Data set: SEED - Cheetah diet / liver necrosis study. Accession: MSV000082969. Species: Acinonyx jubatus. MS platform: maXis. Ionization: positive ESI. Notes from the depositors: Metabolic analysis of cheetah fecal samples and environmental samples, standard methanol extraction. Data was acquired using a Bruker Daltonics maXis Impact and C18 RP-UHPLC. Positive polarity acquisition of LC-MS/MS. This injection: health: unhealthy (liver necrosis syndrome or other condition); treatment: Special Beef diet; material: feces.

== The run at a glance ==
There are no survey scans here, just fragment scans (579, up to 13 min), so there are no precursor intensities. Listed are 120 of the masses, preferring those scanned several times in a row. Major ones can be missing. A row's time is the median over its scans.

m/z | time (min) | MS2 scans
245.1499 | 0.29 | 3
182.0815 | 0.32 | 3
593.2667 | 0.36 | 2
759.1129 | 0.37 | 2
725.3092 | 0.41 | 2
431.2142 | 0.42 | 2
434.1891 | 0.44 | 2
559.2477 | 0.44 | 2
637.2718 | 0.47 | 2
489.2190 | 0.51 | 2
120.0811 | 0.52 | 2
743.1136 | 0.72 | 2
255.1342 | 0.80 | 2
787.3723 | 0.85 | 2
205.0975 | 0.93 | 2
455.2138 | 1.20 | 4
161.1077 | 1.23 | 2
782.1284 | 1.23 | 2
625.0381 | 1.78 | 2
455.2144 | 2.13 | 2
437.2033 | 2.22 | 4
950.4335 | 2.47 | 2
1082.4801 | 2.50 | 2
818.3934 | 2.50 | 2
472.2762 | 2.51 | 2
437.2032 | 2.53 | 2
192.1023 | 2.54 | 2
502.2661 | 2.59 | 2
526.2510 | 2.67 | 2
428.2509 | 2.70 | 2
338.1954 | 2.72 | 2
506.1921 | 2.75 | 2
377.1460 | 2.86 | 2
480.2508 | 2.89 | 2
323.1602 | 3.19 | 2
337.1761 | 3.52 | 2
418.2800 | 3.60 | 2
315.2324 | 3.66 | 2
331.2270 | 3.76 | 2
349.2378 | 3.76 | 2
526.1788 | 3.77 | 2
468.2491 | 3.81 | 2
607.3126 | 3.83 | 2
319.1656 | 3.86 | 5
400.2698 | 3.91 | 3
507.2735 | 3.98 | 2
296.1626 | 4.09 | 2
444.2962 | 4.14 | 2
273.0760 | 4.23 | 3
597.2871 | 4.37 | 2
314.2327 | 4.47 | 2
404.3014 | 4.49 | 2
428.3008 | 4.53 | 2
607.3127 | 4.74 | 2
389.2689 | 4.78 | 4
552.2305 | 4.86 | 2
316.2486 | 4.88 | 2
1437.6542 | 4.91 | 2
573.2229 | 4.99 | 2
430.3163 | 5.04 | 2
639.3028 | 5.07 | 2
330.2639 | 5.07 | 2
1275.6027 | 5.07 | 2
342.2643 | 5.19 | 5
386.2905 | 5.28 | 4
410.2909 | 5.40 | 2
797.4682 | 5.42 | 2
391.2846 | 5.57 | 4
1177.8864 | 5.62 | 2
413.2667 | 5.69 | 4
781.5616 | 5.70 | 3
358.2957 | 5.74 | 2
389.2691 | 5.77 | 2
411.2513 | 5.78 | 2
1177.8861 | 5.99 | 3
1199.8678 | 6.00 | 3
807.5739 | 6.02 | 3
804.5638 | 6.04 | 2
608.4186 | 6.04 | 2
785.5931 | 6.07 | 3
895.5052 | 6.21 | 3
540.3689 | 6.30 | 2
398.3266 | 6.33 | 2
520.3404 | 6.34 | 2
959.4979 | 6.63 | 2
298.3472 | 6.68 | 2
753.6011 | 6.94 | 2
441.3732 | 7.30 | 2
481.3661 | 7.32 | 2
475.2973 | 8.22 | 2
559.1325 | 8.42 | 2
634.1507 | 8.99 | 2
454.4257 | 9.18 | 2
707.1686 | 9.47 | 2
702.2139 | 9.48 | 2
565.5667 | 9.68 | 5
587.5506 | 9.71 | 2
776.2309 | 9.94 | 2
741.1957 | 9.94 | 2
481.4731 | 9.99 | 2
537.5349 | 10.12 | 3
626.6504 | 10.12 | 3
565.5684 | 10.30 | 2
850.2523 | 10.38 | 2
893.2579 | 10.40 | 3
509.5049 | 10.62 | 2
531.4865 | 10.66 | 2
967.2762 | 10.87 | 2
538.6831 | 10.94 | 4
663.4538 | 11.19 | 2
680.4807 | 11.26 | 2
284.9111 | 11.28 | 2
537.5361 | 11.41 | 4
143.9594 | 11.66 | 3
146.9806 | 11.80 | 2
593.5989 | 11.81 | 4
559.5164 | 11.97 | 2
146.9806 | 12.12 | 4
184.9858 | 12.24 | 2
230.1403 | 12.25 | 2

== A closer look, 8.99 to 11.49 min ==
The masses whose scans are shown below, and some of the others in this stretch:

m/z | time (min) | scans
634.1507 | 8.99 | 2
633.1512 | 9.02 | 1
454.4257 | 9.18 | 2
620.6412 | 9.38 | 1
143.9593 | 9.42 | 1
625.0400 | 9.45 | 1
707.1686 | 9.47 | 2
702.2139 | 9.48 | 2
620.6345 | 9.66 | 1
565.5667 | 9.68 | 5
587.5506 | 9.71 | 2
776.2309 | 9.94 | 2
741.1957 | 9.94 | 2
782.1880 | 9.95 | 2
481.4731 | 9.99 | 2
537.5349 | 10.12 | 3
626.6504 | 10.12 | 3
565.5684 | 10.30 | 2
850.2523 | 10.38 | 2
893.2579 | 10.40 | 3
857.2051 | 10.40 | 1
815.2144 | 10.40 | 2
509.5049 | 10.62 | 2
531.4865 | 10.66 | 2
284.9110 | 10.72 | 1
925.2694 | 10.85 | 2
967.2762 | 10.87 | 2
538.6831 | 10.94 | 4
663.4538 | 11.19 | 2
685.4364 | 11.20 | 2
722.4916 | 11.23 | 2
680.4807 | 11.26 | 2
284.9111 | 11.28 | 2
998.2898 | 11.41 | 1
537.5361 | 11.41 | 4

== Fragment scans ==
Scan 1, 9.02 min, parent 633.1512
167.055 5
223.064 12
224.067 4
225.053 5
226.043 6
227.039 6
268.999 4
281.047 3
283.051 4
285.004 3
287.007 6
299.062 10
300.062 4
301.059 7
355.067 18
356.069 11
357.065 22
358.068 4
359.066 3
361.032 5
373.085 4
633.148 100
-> Reads as siloxane background ion. This scan alone may not settle the call. (p = 0.93)

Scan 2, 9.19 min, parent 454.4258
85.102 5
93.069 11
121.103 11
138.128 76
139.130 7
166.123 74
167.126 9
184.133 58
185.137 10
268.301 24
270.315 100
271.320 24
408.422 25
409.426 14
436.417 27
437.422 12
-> [M+H]+ of C28H55NO3; a weak lead is 10-(octadecylamino)-10-oxodecanoic acid, CCCCCCCCCCCCCCCCCCNC(=O)CCCCCCCCC(=O)O or something close to it. (p = 0.69). Class: Fatty Acyls.
Fragment ions: 85.102 C6H13+ | 93.069 C7H9+ | 138.128 C9H16N+ | 166.123 C10H16NO+ | 184.133 C10H18NO2+ | 268.301 C18H38N+ | 270.315 C18H40N+ | 408.422 C27H54NO+ (loss of CH2O2) | 436.417 C28H54NO2+ (loss of H2O)

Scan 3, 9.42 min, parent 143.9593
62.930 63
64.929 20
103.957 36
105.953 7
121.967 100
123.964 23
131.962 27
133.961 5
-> Reads as inorganic or metal-containing ion. (p = 0.80)

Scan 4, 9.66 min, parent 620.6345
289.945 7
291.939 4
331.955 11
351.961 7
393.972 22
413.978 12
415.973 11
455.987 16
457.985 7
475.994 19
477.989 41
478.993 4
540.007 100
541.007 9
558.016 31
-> Reads as inorganic or metal-containing ion. (p = 0.80)

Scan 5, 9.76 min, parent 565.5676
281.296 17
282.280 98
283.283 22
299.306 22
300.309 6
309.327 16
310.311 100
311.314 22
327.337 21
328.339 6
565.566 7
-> [M+H]+ of C36H72N2O2; probably N-[2-(hexadecanoylamino)ethyl]octadecanamide, CCCCCCCCCCCCCCCCCC(=O)NCCNC(=O)CCCCCCCCCCCCCCC or a near isomer. (p = 0.73). Class: Fatty Acyls.
Fragment ions: 281.296 C18H37N2+ | 282.280 C18H36NO+ | 299.306 C18H39N2O+ | 309.327 C20H41N2+ | 310.311 C20H40NO+ | 327.337 C20H43N2O+ | 565.566 C36H73N2O2+ (precursor)

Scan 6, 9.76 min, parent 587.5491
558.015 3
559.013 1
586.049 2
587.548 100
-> Elutes with scan 5, and the two masses fit one molecule, C36H72N2O2, as [M+H]+ there and [M+Na]+ here. So this ion is probably C36H72N2NaO2+.

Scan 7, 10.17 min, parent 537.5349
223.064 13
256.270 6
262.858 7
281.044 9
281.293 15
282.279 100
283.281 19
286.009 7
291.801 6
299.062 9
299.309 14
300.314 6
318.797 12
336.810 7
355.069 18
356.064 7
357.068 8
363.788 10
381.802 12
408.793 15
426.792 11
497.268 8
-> [M+H]+ of C34H68N2O2; probably N-[2-(hexadecanoylamino)ethyl]hexadecanamide, CCCCCCCCCCCCCCCC(=O)NCCNC(=O)CCCCCCCCCCCCCCC or a near isomer.

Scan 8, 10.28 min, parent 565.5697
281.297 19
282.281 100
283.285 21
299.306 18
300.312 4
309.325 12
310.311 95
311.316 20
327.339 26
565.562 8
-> [M+H]+ of C36H72N2O2; probably N-[2-(hexadecanoylamino)ethyl]octadecanamide, CCCCCCCCCCCCCCCCCC(=O)NCCNC(=O)CCCCCCCCCCCCCCC or a near isomer. (p = 0.73). Class: Fatty Acyls.
Fragment ions: 281.297 C18H37N2+ | 282.281 C18H36NO+ | 299.306 C18H39N2O+ | 310.311 C20H40NO+ | 327.339 C20H43N2O+ | 565.562 C36H73N2O2+ (precursor)

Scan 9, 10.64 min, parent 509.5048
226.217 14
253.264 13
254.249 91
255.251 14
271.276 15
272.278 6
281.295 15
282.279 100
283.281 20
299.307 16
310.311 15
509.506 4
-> [M+H]+ of C32H64N2O2; a weak lead is N-[2-(tetradecanoylamino)ethyl]hexadecanamide, CCCCCCCCCCCCCCCC(=O)NCCNC(=O)CCCCCCCCCCCCC or something close to it. (p = 0.50). Class: Fatty Acyls.
Fragment ions: 226.217 C14H28NO+ | 253.264 C16H33N2+ | 254.249 C16H32NO+ | 271.276 C16H35N2O+ | 281.295 C18H37N2+ | 282.279 C18H36NO+ | 299.307 C18H39N2O+ | 310.311 C20H40NO+ | 509.506 C32H65N2O2+ (precursor)

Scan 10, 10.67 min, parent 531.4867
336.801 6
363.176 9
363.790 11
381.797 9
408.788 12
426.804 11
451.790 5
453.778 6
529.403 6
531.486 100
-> Elutes with scan 9, and together they fit one molecule, C32H64N2O2, as [M+H]+ there and [M+Na]+ here. That would make the ion C32H64N2NaO2+.

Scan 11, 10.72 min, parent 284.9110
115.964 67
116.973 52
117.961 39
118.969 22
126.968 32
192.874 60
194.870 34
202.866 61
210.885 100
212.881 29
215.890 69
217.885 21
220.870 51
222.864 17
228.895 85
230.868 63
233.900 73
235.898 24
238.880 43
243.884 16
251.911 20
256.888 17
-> Reads as inorganic or metal-containing ion. (p = 0.80)

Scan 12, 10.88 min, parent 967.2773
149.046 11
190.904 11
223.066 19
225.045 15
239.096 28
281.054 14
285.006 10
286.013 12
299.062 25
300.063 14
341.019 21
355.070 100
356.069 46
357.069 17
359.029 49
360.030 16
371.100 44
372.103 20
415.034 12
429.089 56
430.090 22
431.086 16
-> By mass alone: 149.046 C6H5N4O+.

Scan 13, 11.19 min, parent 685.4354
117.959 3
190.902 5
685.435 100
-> Reads as siloxane background ion. This scan alone may not settle the call. (p = 0.93)

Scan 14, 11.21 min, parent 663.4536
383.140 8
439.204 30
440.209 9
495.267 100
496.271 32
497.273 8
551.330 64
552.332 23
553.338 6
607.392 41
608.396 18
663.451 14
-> Putatively Tris(2,4-di-tert-butylphenyl)phosphate (C42H63O4P, [M+H]+): CC(C)(C)c1ccc(OP(=O)(Oc2ccc(C(C)(C)C)cc2C(C)(C)C)Oc2ccc(C(C)(C)C)cc2C(C)(C)C)c(C(C)(C)C)c1.
Fragment ions: 383.140 C22H24O4P+ | 439.204 C26H32O4P+ | 495.267 C30H40O4P+ | 551.330 C34H48O4P+ | 607.392 C38H56O4P+ (loss of C4H8) | 663.451 C42H64O4P+ (precursor)

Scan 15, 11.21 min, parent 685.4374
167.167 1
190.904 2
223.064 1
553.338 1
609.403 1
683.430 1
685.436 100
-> Elutes with scan 14, and together they fit one molecule, C42H63O4P, as [M+H]+ there and [M+Na]+ here. So this ion is probably C42H63NaO4P+.

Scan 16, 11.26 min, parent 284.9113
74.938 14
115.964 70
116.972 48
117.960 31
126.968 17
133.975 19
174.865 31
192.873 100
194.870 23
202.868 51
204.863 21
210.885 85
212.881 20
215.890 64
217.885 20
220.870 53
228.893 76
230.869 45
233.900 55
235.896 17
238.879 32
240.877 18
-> Reads as inorganic or metal-containing ion. (p = 0.80)

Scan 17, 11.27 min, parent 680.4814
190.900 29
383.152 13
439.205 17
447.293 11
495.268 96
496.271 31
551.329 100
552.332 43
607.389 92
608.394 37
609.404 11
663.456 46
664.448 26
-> Comes out with scan 14, and together they fit one molecule, C42H63O4P, as [M+H]+ there and [M+NH4]+ here. The ion is then C42H67NO4P+.
Fragment ions: 439.205 C26H32O4P+ | 495.268 C30H40O4P+ | 551.329 C34H48O4P+ | 663.456 C42H64O4P+ (loss of NH3) | 664.448 C41H63NO4P+ (loss of CH4)

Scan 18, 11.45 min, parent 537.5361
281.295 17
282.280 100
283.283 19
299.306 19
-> [M+H]+ of C34H68N2O2; a weak lead is N-[2-(hexadecanoylamino)ethyl]hexadecanamide, CCCCCCCCCCCCCCCC(=O)NCCNC(=O)CCCCCCCCCCCCCCC or something close to it. (p = 0.68). Class: Fatty Acyls.
Fragment ions: 281.295 C18H37N2+ | 282.280 C18H36NO+ | 299.306 C18H39N2O+

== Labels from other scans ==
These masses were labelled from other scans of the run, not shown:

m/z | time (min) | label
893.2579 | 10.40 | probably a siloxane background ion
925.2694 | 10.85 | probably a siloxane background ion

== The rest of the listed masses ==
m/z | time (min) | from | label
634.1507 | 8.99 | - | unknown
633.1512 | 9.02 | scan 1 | probably a siloxane background ion
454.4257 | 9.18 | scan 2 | tentatively 10-(octadecylamino)-10-oxodecanoic acid or an isomer, C28H55NO3 [M+H]+, usually a lab contaminant
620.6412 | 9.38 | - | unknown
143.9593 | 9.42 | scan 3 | probably an inorganic or metal-containing ion
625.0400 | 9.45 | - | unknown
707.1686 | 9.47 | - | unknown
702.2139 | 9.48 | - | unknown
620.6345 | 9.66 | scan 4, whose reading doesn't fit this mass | unknown
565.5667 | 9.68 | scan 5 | likely N-[2-(hexadecanoylamino)ethyl]octadecanamide or an isomer, C36H72N2O2 [M+H]+, usually a lab contaminant
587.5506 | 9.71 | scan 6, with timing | probably [M+Na]+ of the molecule that gives 565.5667 (likely N-[2-(hexadecanoylamino)ethyl]octadecanamide or an isomer), usually a lab contaminant
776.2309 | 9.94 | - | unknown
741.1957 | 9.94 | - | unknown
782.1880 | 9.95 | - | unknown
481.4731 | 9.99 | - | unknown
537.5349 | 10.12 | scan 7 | likely N-[2-(hexadecanoylamino)ethyl]hexadecanamide or an isomer, C34H68N2O2 [M+H]+, usually a lab contaminant
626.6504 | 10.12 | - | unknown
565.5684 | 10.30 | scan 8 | likely N-[2-(hexadecanoylamino)ethyl]octadecanamide or an isomer, C36H72N2O2 [M+H]+, usually a lab contaminant
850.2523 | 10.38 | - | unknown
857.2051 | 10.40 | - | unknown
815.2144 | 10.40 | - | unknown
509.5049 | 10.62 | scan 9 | tentatively N-[2-(tetradecanoylamino)ethyl]hexadecanamide or an isomer, C32H64N2O2 [M+H]+, usually a lab contaminant
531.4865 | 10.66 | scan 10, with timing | probably [M+Na]+ of the molecule that gives 509.5049 (C32H64N2O2), usually a lab contaminant
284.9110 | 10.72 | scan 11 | probably an inorganic or metal-containing ion
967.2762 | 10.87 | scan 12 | unknown
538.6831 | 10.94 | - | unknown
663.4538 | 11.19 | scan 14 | putatively Tris(2,4-di-tert-butylphenyl)phosphate, C42H63O4P [M+H]+, usually a lab contaminant
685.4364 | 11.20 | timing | probably [M+Na]+ of the molecule that gives 663.4538 (putatively Tris(2,4-di-tert-butylphenyl)phosphate), usually a lab contaminant
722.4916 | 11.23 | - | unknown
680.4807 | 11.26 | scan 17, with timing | probably [M+NH4]+ of the molecule that gives 663.4538 (putatively Tris(2,4-di-tert-butylphenyl)phosphate), usually a lab contaminant
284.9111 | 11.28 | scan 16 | probably an inorganic or metal-containing ion
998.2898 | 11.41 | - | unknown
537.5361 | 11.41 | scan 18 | tentatively N-[2-(hexadecanoylamino)ethyl]hexadecanamide or an isomer, C34H68N2O2 [M+H]+, usually a lab contaminant

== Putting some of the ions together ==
- At 9.68 min, 2 masses probably come from one molecule, likely N-[2-(hexadecanoylamino)ethyl]octadecanamide or an isomer (C36H72N2O2), usually a lab contaminant: 565.5667 [M+H]+ and 587.5506 [M+Na]+.
- At 10.62 min, 2 masses probably come from one molecule, tentatively N-[2-(tetradecanoylamino)ethyl]hexadecanamide or an isomer (C32H64N2O2), usually a lab contaminant: 509.5049 [M+H]+ and 531.4865 [M+Na]+.
- At 11.19 min, 3 masses probably come from one molecule, putatively Tris(2,4-di-tert-butylphenyl)phosphate (C42H63O4P), usually a lab contaminant: 663.4538 [M+H]+, 685.4364 [M+Na]+ and 680.4807 [M+NH4]+.